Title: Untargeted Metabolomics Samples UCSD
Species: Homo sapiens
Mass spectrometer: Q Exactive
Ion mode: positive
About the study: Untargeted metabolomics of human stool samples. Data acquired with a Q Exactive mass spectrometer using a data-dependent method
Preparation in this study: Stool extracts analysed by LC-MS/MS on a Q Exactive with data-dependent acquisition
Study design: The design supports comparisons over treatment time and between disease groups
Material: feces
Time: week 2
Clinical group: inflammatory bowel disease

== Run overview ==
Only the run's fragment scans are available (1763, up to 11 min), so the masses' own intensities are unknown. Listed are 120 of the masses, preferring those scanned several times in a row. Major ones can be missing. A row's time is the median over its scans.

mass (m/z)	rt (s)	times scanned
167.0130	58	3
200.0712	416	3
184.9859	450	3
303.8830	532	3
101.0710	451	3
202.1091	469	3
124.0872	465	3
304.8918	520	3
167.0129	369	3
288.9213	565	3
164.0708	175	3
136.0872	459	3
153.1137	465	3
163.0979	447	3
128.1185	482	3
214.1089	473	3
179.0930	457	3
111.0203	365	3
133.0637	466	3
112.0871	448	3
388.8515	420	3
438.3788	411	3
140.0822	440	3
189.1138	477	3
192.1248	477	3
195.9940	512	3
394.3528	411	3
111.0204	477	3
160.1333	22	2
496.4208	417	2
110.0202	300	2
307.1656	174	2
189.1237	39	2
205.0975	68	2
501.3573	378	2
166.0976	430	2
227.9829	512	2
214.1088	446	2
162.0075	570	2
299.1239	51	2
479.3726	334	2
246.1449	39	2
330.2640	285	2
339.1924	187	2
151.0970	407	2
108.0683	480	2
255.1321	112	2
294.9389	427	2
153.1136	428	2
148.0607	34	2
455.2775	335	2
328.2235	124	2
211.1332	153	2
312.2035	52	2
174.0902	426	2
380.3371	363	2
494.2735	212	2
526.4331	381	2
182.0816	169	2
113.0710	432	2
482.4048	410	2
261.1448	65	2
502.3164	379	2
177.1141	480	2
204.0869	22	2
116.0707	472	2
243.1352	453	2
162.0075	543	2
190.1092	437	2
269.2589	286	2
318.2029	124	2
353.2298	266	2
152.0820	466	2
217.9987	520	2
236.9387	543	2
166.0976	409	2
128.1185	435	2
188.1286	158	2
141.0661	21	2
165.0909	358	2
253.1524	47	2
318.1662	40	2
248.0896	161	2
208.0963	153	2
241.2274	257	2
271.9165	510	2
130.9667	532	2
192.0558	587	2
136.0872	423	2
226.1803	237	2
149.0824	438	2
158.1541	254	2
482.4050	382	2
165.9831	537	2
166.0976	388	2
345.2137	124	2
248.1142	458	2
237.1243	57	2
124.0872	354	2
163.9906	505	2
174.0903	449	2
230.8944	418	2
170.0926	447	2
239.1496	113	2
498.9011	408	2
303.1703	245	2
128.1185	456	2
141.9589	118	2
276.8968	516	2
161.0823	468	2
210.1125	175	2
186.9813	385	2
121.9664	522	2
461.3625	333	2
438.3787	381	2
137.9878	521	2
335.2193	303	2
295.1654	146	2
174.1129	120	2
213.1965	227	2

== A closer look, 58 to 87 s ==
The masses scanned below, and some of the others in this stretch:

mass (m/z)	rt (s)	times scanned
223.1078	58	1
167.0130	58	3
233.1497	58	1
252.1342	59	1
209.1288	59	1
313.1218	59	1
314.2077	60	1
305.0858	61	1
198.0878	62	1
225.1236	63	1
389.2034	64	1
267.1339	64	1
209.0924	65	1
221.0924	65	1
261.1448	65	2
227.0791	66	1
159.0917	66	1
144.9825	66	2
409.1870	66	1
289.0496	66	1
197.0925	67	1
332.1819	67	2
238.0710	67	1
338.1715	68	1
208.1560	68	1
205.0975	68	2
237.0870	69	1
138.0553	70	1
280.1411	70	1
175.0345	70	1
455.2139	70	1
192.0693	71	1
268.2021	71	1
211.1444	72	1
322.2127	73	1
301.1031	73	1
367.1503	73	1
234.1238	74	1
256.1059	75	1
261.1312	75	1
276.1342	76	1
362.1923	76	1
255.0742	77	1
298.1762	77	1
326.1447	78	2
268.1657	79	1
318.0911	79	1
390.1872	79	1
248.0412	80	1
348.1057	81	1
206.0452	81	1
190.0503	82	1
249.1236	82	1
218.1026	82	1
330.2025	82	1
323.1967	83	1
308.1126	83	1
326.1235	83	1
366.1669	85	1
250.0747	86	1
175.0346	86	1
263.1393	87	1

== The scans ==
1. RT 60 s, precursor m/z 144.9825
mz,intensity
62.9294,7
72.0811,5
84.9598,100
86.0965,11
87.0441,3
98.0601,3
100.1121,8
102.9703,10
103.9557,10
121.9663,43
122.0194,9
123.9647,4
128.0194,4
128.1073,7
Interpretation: Likely inorganic or metal-containing ion.

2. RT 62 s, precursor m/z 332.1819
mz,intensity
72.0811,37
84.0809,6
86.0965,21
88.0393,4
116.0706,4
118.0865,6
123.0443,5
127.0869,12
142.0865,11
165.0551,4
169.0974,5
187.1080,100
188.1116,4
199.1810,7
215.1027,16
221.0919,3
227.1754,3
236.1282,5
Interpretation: [M+H]+ of C14H25N3O6; a weak lead is Asp-Val-Val, CC(C)C(NC(=O)C(NC(=O)C(N)CC(=O)O)C(C)C)C(=O)O or something close to it. Class: Polypeptides.
Assigned peaks:
- 72.0811 C4H10N+
- 84.0809 C5H10N+
- 86.0965 C5H12N+
- 118.0865 C5H12NO2+
- 123.0443 C7H7O2+
- 127.0869 C6H11N2O+
- 142.0865 C7H12NO2+
- 165.0551 C9H9O3+
- 169.0974 C8H13N2O2+
- 187.1080 C8H15N2O3+
- 199.1810 C11H23N2O+
- 215.1027 C9H15N2O4+
- 236.1282 C13H18NO3+

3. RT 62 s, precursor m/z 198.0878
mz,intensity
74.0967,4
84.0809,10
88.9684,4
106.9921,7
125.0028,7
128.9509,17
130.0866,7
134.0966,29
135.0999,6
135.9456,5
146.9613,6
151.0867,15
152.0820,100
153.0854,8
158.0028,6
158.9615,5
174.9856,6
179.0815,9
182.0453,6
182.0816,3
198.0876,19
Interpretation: Ion formula probably C8H12N3O3+. This spectrum alone may not be enough to confirm it.
Assigned peaks:
- 84.0809 C5H10N+
- 130.0866 C6H12NO2+
- 152.0820 C7H10N3O+
- 198.0876 C8H12N3O3+ (precursor)
Structure candidates for C8H11N3O3 [M+H]+, most likely first:
- N-Acetylhistidine, CC(=O)NC(Cc1cnc[nH]1)C(=O)O 0.19
- something else 0.81

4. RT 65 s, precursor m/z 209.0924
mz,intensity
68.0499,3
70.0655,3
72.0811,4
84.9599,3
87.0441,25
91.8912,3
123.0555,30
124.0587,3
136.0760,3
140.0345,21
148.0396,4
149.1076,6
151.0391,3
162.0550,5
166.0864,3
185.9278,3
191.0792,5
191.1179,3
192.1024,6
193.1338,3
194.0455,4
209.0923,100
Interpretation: Tentatively Allobarbital, C=CCC1(CC=C)C(=O)NC(=O)NC1=O (C10H12N2O3, [M+H]+).
Assigned peaks:
- 68.0499 C4H6N+
- 70.0655 C4H8N+
- 72.0811 C4H10N+
- 87.0441 C4H7O2+
- 123.0555 C6H7N2O+
- 136.0760 C8H10NO+
- 140.0345 C6H6NO3+
- 148.0396 C8H6NO2+
- 151.0391 C8H7O3+
- 162.0550 C9H8NO2+
- 166.0864 C9H12NO2+
- 209.0923 C10H13N2O3+ (precursor)
Structure candidates for C10H12N2O3 [M+H]+, most likely first:
- Allobarbital, C=CCC1(CC=C)C(=O)NC(=O)NC1=O 0.56
- something else 0.44

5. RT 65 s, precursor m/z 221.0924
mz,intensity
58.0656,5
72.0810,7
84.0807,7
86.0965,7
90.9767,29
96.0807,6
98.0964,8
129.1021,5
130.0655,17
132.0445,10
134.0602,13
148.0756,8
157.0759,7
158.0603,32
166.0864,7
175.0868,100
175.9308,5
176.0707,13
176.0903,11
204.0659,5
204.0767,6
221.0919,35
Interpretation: Ion C11H13N2O3+, likely [M+H]+ of C11H12N2O3; structure open.
Assigned peaks:
- 58.0656 C3H8N+
- 84.0807 C5H10N+
- 96.0807 C6H10N+
- 130.0655 C9H8N+
- 132.0445 C8H6NO+
- 134.0602 C8H8NO+
- 148.0756 C9H10NO+
- 157.0759 C10H9N2+
- 158.0603 C10H8NO+
- 166.0864 C9H12NO2+
- 175.0868 C10H11N2O+
- 176.0707 C10H10NO2+
- 204.0659 C11H10NO3+
- 221.0919 C11H13N2O3+ (precursor)
Structure candidates for C11H12N2O3 [M+H]+, most likely first:
- Oxindolylalanine, NC(CC1C(=O)Nc2ccccc21)C(=O)O 0.40
- O=C(O)C1CC2c3ccccc3NOC2N1 0.06
- 2-amino-3-(3-hydroxyindol-1-yl)propanoic acid, NC(Cn1cc(O)c2ccccc21)C(=O)O 0.03
- something else 0.51

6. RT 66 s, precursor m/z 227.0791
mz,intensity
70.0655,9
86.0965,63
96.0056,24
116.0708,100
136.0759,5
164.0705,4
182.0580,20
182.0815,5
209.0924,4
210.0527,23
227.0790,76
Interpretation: Tentatively Tryptophan, NC(Cc1c[nH]c2ccccc12)C(=O)O (C11H12N2O2, [M+Na]+).
Assigned peaks:
- 70.0655 C4H8N+
- 96.0056 C2H3NNaO2+
- 116.0708 C5H10NO2+
- 136.0759 C8H10NO+
- 164.0705 C9H10NO2+
- 182.0580 C10H9NNaO+
- 210.0527 C11H9NNaO2+
- 227.0790 C11H12N2NaO2+ (precursor)
Structure candidates for C11H12N2O2 [M+Na]+, most likely first:
- Tryptophan, NC(Cc1c[nH]c2ccccc12)C(=O)O 0.58
- something else 0.42

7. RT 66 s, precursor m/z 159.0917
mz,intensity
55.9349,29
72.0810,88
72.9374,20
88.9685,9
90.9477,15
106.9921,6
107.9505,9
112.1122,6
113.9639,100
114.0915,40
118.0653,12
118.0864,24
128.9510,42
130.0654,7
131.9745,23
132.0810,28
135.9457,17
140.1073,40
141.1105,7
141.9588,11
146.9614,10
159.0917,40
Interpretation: Ion formula probably C10H11N2+. Much of the strong signal is not assigned to this ion.

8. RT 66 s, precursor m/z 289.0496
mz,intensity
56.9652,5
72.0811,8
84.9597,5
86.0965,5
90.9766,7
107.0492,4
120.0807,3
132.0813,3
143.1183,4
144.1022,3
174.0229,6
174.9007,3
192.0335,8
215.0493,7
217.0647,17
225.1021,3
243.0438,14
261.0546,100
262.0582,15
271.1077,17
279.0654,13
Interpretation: Neutral losses: CO to 261.0546, CH2O2 to 243.0438. By mass alone: 72.0811 C4H10N+. Formula candidates: C10H13N2O6S+, score 0.19.

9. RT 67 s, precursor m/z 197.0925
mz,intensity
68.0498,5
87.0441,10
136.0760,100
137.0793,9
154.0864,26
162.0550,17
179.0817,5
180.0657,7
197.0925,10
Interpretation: Ion C9H13N2O3+, likely [M+H]+ of C9H12N2O3; structure open.
Assigned peaks:
- 68.0498 C4H6N+
- 87.0441 C4H7O2+
- 136.0760 C8H10NO+
- 154.0864 C8H12NO2+
- 162.0550 C9H8NO2+
- 179.0817 C9H11N2O2+
- 180.0657 C9H10NO3+
- 197.0925 C9H13N2O3+ (precursor)
Structure candidates for C9H12N2O3 [M+H]+, most likely first:
- NC(=O)c1ccn(CCCC(=O)O)c1 (in silico) 0.10
- NC(=O)c1cccn1CCCC(=O)O (in silico) 0.04
- something else 0.86

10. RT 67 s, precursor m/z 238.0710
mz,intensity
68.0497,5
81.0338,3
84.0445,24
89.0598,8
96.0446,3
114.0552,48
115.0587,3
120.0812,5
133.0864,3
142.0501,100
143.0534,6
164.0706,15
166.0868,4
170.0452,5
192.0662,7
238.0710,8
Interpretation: Tentatively O=C(CN1C(=O)CCC1C(=O)O)c1ccco1 (C11H11NO5, [M+H]+). Class: Carboxylic acids and derivatives.
Assigned peaks:
- 68.0497 C4H6N+
- 84.0445 C4H6NO+
- 114.0552 C5H8NO2+
- 120.0812 C8H10N+
- 142.0501 C6H8NO3+
- 164.0706 C9H10NO2+
- 166.0868 C9H12NO2+
- 170.0452 C7H8NO4+
- 192.0662 C10H10NO3+
- 238.0710 C11H12NO5+ (precursor)
Structure candidates for C11H11NO5 [M+H]+, most likely first:
- O=C(CN1C(=O)CCC1C(=O)O)c1ccco1 0.69
- something else 0.31

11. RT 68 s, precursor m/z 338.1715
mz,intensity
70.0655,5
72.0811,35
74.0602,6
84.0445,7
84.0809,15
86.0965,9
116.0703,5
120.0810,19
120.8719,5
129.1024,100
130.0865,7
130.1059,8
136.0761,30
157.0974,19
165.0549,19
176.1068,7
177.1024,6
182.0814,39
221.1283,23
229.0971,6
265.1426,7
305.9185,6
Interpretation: Ion C16H24N3O5+, likely [M+H]+ of C16H23N3O5; structure open.
Assigned peaks:
- 70.0655 C4H8N+
- 72.0811 C4H10N+
- 74.0602 C3H8NO+
- 84.0445 C4H6NO+
- 84.0809 C5H10N+
- 86.0965 C5H12N+
- 116.0703 C5H10NO2+
- 120.0810 C8H10N+
- 129.1024 C6H13N2O+
- 130.0865 C6H12NO2+
- 136.0761 C8H10NO+
- 157.0974 C7H13N2O2+
- 165.0549 C9H9O3+
- 176.1068 C11H14NO+
- 177.1024 C10H13N2O+
- 182.0814 C9H12NO3+
- 221.1283 C12H17N2O2+
- 229.0971 C13H13N2O2+
Structure candidates for C16H23N3O5 [M+H]+, most likely first:
- Gly-Val-Tyr, CC(C)C(NC(=O)CN)C(=O)NC(Cc1ccc(O)cc1)C(=O)O 0.19
- Val-Gly-Tyr, CC(C)C(N)C(=O)NCC(=O)NC(Cc1ccc(O)cc1)C(=O)O 0.04
- something else 0.77

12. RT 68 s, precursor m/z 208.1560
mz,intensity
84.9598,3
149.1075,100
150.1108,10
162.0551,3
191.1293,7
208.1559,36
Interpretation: Ion formula probably C10H18N5+.
Assigned peaks:
- 149.1075 C9H13N2+
- 191.1293 C10H15N4+
- 208.1559 C10H18N5+ (precursor)
Structure candidates for C10H17N5 [M+H]+, most likely first:
- 2-[4-(pyridin-2-ylamino)butyl]guanidine, NC(N)=NCCCCNc1ccccn1 0.46
- something else 0.54

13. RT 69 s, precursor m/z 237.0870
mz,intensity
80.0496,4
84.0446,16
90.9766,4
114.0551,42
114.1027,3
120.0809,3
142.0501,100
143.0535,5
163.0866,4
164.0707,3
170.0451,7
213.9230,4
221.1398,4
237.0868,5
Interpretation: Ion C11H13N2O4+, likely [M+H]+ of C11H12N2O4; structure open.
Assigned peaks:
- 80.0496 C5H6N+
- 84.0446 C4H6NO+
- 114.0551 C5H8NO2+
- 142.0501 C6H8NO3+
- 163.0866 C9H11N2O+
- 170.0451 C7H8NO4+
- 237.0868 C11H13N2O4+ (precursor)
Structure candidates for C11H12N2O4 [M+H]+, most likely first:
- O=C(CN1C(=O)CCC1C(=O)O)c1ccc[nH]1 (in silico) 0.16
- something else 0.84

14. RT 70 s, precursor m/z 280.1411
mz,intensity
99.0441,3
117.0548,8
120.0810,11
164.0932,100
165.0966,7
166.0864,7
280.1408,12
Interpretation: Tentatively N6-Ethyl-deoxyadenosine, CCNc1ncnc2c1ncn2C1CC(O)C(CO)O1 (C12H17N5O3, [M+H]+). Class: Purine nucleosides.
Assigned peaks:
- 117.0548 C5H9O3+
- 120.0810 C8H10N+
- 164.0932 C7H10N5+
- 166.0864 C9H12NO2+
- 280.1408 C12H18N5O3+ (precursor)
Structure candidates for C12H17N5O3 [M+H]+, most likely first:
- N6-Ethyl-deoxyadenosine, CCNc1ncnc2c1ncn2C1CC(O)C(CO)O1 0.51
- something else 0.49

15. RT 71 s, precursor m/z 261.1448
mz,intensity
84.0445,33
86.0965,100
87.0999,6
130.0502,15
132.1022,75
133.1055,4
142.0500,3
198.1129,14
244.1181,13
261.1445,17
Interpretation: [M+H]+, C11H20N2O5, CC(C)CC(NC(=O)CCC(N)C(=O)O)C(=O)O, gamma-Glutamylleucine [level 2] Stereochemistry is not determined. Class: Carboxylic acids and derivatives.
Assigned peaks:
- 84.0445 C4H6NO+
- 86.0965 C5H12N+
- 130.0502 C5H8NO3+
- 132.1022 C6H14NO2+
- 142.0500 C6H8NO3+
- 198.1129 C10H16NO3+
- 244.1181 C11H18NO5+
- 261.1445 C11H21N2O5+ (precursor)

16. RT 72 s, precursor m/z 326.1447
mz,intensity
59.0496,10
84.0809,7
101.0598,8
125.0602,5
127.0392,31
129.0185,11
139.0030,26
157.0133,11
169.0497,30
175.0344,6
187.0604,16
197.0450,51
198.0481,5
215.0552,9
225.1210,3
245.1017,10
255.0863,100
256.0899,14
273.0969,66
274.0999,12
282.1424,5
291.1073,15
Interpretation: Ion C12H24NO9+, likely [M+NH4]+ of C12H20O9; structure open. Class: Carboxylic acids and derivatives.
Assigned peaks:
- 59.0496 C3H7O+
- 101.0598 C5H9O2+
- 125.0602 C7H9O2+
- 127.0392 C6H7O3+
- 129.0185 C5H5O4+
- 157.0133 C6H5O5+
- 169.0497 C8H9O4+
- 197.0450 C9H9O5+
- 215.0552 C9H11O6+
- 245.1017 C11H17O6+
- 255.0863 C12H15O6+
- 273.0969 C12H17O7+
- 291.1073 C12H19O8+

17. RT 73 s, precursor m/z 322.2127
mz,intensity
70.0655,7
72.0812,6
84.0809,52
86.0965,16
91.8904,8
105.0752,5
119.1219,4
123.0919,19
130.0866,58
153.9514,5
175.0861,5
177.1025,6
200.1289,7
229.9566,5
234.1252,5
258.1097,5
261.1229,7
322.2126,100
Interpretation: Ion formula probably C17H28N3O3+.
Assigned peaks:
- 70.0655 C4H8N+
- 72.0812 C4H10N+
- 84.0809 C5H10N+
- 86.0965 C5H12N+
- 123.0919 C7H11N2+
- 130.0866 C6H12NO2+
- 175.0861 C10H11N2O+
- 177.1025 C10H13N2O+
- 200.1289 C10H18NO3+
- 322.2126 C17H28N3O3+ (precursor)

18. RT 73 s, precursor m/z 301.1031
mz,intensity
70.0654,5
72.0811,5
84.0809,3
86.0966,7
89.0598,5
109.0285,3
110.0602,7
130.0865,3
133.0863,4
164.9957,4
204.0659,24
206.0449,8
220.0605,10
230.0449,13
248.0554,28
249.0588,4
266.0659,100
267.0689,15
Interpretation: Ion C12H17N2O7+, likely [M+NH4]+ of C12H13NO7; structure open.
Assigned peaks:
- 70.0654 C4H8N+
- 72.0811 C4H10N+
- 86.0966 C5H12N+
- 89.0598 C4H9O2+
- 110.0602 C6H8NO+
- 204.0659 C11H10NO3+
- 206.0449 C10H8NO4+
- 220.0605 C11H10NO4+
- 230.0449 C12H8NO4+
- 248.0554 C12H10NO5+
- 266.0659 C12H12NO6+
Structure candidates for C12H13NO7 [M+NH4]+, most likely first:
- O=C(O)CCC(Nc1c(O)cccc1C(=O)O)C(=O)O 0.36
- O=C(O)CCC(Nc1cc(C(=O)O)ccc1O)C(=O)O 0.28
- something else 0.36

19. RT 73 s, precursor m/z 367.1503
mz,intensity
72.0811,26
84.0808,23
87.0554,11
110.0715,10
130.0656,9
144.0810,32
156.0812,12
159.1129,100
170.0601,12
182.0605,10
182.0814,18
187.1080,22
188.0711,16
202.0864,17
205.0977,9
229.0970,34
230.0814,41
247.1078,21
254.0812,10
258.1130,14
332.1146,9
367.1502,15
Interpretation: Ion C17H23N2O7+, likely [M+H]+ of C17H22N2O7; structure open.
Assigned peaks:
- 72.0811 C4H10N+
- 84.0808 C5H10N+
- 87.0554 C3H7N2O+
- 130.0656 C9H8N+
- 144.0810 C10H10N+
- 156.0812 C11H10N+
- 159.1129 C7H15N2O2+
- 170.0601 C11H8NO+
- 182.0605 C12H8NO+
- 182.0814 C9H12NO3+
- 187.1080 C8H15N2O3+
- 188.0711 C11H10NO2+
- 202.0864 C12H12NO2+
- 205.0977 C11H13N2O2+
- 229.0970 C13H13N2O2+
- 230.0814 C13H12NO3+
- 247.1078 C13H15N2O3+
- 254.0812 C15H12NO3+
- 258.1130 C15H16NO3+
- 367.1502 C17H23N2O7+ (precursor)
Structure candidates for C17H22N2O7 [M+H]+, most likely first:
- 1-beta-D-Glucopyranosyl-L-tryptophan, NC(Cc1cn(C2OC(CO)C(O)C(O)C2O)c2ccccc12)C(=O)O 0.08
- Tryptophan 2-C-mannoside, NC(Cc1c(C2OC(CO)C(O)C(O)C2O)[nH]c2ccccc12)C(=O)O 0.05
- something else 0.87

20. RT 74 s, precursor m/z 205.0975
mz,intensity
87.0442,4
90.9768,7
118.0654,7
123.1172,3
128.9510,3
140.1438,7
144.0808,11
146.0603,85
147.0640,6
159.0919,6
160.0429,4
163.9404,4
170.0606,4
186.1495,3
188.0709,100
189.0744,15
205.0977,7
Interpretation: Appears at about the same time as scan 6, and together they fit one molecule, C11H12N2O2, as [M+Na]+ there and [M+H]+ here. Tentative: Tryptophan (C11H12N2O2, [M+H]+), NC(Cc1c[nH]c2ccccc12)C(=O)O, or a close isomer. The isomer O=C(O)CNCc1c[nH]c2ccccc12 fits about as well. (Indoles and derivatives).
Assigned peaks:
- 118.0654 C8H8N+
- 144.0808 C10H10N+
- 146.0603 C9H8NO+
- 159.0919 C10H11N2+
- 170.0606 C11H8NO+
- 188.0709 C11H10NO2+
- 205.0977 C11H13N2O2+ (precursor)

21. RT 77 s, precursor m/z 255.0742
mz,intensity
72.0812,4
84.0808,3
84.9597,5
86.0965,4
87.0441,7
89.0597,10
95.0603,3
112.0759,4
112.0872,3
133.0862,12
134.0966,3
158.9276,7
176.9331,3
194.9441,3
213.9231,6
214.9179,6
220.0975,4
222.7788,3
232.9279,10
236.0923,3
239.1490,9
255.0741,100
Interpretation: By mass alone: 133.0862 C6H13O3+, 112.0872 C5H10N3+, 112.0759 C6H10NO+, 95.0603 C5H7N2+, 89.0597 C4H9O2+, 87.0441 C4H7O2+, 86.0965 C5H12N+, 84.0808 C5H10N+, 72.0812 C4H10N+. Possible markers: 133.0862 (polyethylene glycol unit), 89.0597 (polyethylene glycol unit), 86.0965 (leucine or isoleucine immonium).

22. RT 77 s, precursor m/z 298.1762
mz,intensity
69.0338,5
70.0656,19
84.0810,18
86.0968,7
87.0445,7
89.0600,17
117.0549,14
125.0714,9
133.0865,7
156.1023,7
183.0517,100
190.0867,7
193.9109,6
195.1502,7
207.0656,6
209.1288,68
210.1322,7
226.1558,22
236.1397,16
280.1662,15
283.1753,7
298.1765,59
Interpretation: The ion is C14H24N3O4+.
Assigned peaks:
- 69.0338 C4H5O+
- 70.0656 C4H8N+
- 84.0810 C5H10N+
- 86.0968 C5H12N+
- 87.0445 C4H7O2+
- 117.0549 C5H9O3+
- 125.0714 C6H9N2O+
- 156.1023 C8H14NO2+
- 190.0867 C11H12NO2+
- 195.1502 C11H19N2O+
- 209.1288 C11H17N2O2+
- 226.1558 C11H20N3O2+
- 236.1397 C12H18N3O2+
- 280.1662 C14H22N3O3+
- 298.1765 C14H24N3O4+ (precursor)
Structure candidates for C14H23N3O4 [M+H]+, most likely first:
- CC(O)C(=O)NC1CCN2C(=O)C(C(C)C)NC(=O)C2C1 0.16
- CC(O)C(=O)NCCCCC1NC(=O)C2CCCN2C1=O (in silico) 0.11
- something else 0.73

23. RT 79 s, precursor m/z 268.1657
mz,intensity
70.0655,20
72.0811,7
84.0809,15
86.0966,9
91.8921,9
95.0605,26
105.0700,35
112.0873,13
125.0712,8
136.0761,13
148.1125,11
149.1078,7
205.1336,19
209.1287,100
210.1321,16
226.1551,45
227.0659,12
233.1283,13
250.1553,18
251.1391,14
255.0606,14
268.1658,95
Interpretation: Ion C13H22N3O3+, likely [M+H]+ of C13H21N3O3; structure open.
Assigned peaks:
- 70.0655 C4H8N+
- 72.0811 C4H10N+
- 84.0809 C5H10N+
- 86.0966 C5H12N+
- 95.0605 C5H7N2+
- 105.0700 C8H9+
- 112.0873 C5H10N3+
- 125.0712 C6H9N2O+
- 136.0761 C8H10NO+
- 148.1125 C10H14N+
- 149.1078 C9H13N2+
- 205.1336 C12H17N2O+
- 209.1287 C11H17N2O2+
- 226.1551 C11H20N3O2+
- 233.1283 C13H17N2O2+
- 250.1553 C13H20N3O2+
- 251.1391 C13H19N2O3+
- 268.1658 C13H22N3O3+ (precursor)

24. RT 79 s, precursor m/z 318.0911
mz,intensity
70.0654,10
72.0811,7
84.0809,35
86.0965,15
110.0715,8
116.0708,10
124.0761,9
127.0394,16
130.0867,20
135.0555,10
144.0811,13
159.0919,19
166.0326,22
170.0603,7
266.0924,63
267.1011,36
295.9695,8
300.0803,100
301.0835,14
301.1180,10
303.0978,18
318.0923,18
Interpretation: Best formula C15H15N3O3S as [M+H]+; not identified further.
Assigned peaks:
- 70.0654 C4H8N+
- 72.0811 C4H10N+
- 84.0809 C5H10N+
- 110.0715 C5H8N3+
- 116.0708 C5H10NO2+
- 124.0761 C7H10NO+
- 127.0394 C6H7O3+
- 135.0555 C7H7N2O+
- 144.0811 C10H10N+
- 159.0919 C10H11N2+
- 166.0326 C8H8NOS+
- 266.0924 C15H12N3O2+
- 267.1011 C15H13N3O2+•
- 300.0803 C15H14N3O2S+
- 318.0923 C15H16N3O3S+ (precursor)

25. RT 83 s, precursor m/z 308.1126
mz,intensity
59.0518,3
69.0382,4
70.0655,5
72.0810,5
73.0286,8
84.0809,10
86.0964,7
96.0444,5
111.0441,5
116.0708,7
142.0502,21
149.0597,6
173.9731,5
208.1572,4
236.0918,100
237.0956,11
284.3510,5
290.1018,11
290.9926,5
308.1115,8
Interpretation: Ion formula probably C15H18NO6+.
Assigned peaks:
- 70.0655 C4H8N+
- 72.0810 C4H10N+
- 73.0286 C3H5O2+
- 84.0809 C5H10N+
- 86.0964 C5H12N+
- 96.0444 C5H6NO+
- 111.0441 C6H7O2+
- 116.0708 C5H10NO2+
- 142.0502 C6H8NO3+
- 149.0597 C9H9O2+
- 236.0918 C12H14NO4+
- 290.1018 C15H16NO5+
- 308.1115 C15H18NO6+ (precursor)

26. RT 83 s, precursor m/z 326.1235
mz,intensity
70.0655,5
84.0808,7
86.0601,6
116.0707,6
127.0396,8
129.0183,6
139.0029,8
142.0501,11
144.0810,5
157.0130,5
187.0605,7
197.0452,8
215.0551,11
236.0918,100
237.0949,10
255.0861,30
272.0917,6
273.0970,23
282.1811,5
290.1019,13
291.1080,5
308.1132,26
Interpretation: Ion C15H20NO7+, likely [M+H]+ of C15H19NO7; structure open.
Assigned peaks:
- 70.0655 C4H8N+
- 84.0808 C5H10N+
- 86.0601 C4H8NO+
- 116.0707 C5H10NO2+
- 127.0396 C6H7O3+
- 129.0183 C5H5O4+
- 142.0501 C6H8NO3+
- 144.0810 C10H10N+
- 157.0130 C6H5O5+
- 187.0605 C8H11O5+
- 197.0452 C9H9O5+
- 215.0551 C9H11O6+
- 236.0918 C12H14NO4+
- 255.0861 C12H15O6+
- 272.0917 C15H14NO4+
- 273.0970 C12H17O7+
- 290.1019 C15H16NO5+
- 308.1132 C15H18NO6+
Structure candidates for C15H19NO7 [M+H]+, most likely first:
- O=C(O)C(Cc1ccccc1)N=CC1(O)OCC(O)C(O)C1O 0.24
- something else 0.76

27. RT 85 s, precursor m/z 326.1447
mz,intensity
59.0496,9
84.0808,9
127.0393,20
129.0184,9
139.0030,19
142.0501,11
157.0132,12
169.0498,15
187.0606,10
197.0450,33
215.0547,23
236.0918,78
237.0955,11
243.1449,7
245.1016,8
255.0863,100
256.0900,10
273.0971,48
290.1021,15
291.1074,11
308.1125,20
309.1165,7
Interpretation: The ion is C12H24NO9+.
Assigned peaks:
- 59.0496 C3H7O+
- 127.0393 C6H7O3+
- 129.0184 C5H5O4+
- 157.0132 C6H5O5+
- 169.0498 C8H9O4+
- 197.0450 C9H9O5+
- 215.0547 C9H11O6+
- 236.0918 C12H14NO4+
- 245.1016 C11H17O6+
- 255.0863 C12H15O6+
- 273.0971 C12H17O7+
- 291.1074 C12H19O8+

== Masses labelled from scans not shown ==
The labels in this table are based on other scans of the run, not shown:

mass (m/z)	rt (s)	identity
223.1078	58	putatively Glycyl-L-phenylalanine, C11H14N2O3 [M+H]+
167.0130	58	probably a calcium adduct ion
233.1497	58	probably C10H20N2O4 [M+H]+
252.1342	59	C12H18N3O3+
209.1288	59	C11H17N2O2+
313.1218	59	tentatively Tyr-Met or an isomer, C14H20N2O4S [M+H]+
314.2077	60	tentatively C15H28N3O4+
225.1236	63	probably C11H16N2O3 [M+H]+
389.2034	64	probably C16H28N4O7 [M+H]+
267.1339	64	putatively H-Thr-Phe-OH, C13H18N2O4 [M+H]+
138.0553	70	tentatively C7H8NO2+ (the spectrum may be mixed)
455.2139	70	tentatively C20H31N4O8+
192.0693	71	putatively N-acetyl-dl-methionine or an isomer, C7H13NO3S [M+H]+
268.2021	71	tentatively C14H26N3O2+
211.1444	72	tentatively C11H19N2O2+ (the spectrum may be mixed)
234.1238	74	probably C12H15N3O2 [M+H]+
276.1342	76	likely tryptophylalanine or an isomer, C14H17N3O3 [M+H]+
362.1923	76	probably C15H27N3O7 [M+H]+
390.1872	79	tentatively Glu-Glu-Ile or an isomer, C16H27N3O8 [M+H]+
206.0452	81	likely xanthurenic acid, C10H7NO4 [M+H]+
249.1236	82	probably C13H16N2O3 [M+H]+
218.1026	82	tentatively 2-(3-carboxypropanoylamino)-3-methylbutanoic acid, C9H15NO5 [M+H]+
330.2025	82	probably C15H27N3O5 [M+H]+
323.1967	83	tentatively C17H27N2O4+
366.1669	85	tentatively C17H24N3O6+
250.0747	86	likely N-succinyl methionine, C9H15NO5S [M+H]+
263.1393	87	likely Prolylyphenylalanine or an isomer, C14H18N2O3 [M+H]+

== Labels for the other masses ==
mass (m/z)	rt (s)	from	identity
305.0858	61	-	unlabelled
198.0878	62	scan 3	tentatively C8H12N3O3+
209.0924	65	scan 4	tentatively Allobarbital, C10H12N2O3 [M+H]+
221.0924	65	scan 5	probably C11H12N2O3 [M+H]+
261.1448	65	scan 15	putatively gamma-Glutamylleucine or an isomer, C11H20N2O5 [M+H]+
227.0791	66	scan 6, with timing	probably [M+Na]+ of the molecule that gives 205.0975 (tentatively Tryptophan or an isomer)
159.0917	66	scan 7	tentatively C10H11N2+ (the spectrum may be mixed)
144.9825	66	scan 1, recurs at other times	probably an inorganic or metal-containing ion (perhaps background, or a peak's tail)
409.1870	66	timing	probably [2M+H]+ of the molecule that gives 205.0975 (tentatively Tryptophan or an isomer)
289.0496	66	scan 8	unlabelled
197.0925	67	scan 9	probably C9H12N2O3 [M+H]+
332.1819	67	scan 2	tentatively Asp-Val-Val or an isomer, C14H25N3O6 [M+H]+
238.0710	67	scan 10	tentatively O=C(CN1C(=O)CCC1C(=O)O)c1ccco1, C11H11NO5 [M+H]+
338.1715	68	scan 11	probably C16H23N3O5 [M+H]+
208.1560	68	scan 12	tentatively C10H18N5+
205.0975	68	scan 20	tentatively Tryptophan or an isomer, C11H12N2O2 [M+H]+
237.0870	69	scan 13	probably C11H12N2O4 [M+H]+
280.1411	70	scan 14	tentatively N6-Ethyl-deoxyadenosine, C12H17N5O3 [M+H]+
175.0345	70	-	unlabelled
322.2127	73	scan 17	tentatively C17H28N3O3+
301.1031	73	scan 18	probably C12H13NO7 [M+NH4]+
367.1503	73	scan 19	probably C17H22N2O7 [M+H]+
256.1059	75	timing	probably [M+Na]+ of the molecule that gives 234.1238 (C12H15N3O2)
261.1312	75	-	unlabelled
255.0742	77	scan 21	unlabelled
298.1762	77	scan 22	C14H24N3O4+
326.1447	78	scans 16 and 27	probably C12H20O9 [M+NH4]+
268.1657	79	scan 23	probably C13H21N3O3 [M+H]+
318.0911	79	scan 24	probably C15H15N3O3S [M+H]+
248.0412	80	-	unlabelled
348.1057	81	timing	probably [M+Na]+ of the molecule that gives 326.1235 (C15H19NO7)
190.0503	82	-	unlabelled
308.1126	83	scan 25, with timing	probably [M+H-H2O]+ of the molecule that gives 326.1235 (C15H19NO7)
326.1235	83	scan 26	probably C15H19NO7 [M+H]+
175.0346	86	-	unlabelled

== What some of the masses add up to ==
- At 68 s, 3 masses probably come from one molecule, tentatively Tryptophan or an isomer (C11H12N2O2): 205.0975 [M+H]+, 227.0791 [M+Na]+ and 409.1870 [2M+H]+.
- At 74 s, 2 masses probably come from one molecule, C12H15N3O2: 234.1238 [M+H]+ and 256.1059 [M+Na]+.
- At 83 s, 3 masses probably come from one molecule, C15H19NO7: 326.1235 [M+H]+, 348.1057 [M+Na]+ and 308.1126 [M+H-H2O]+.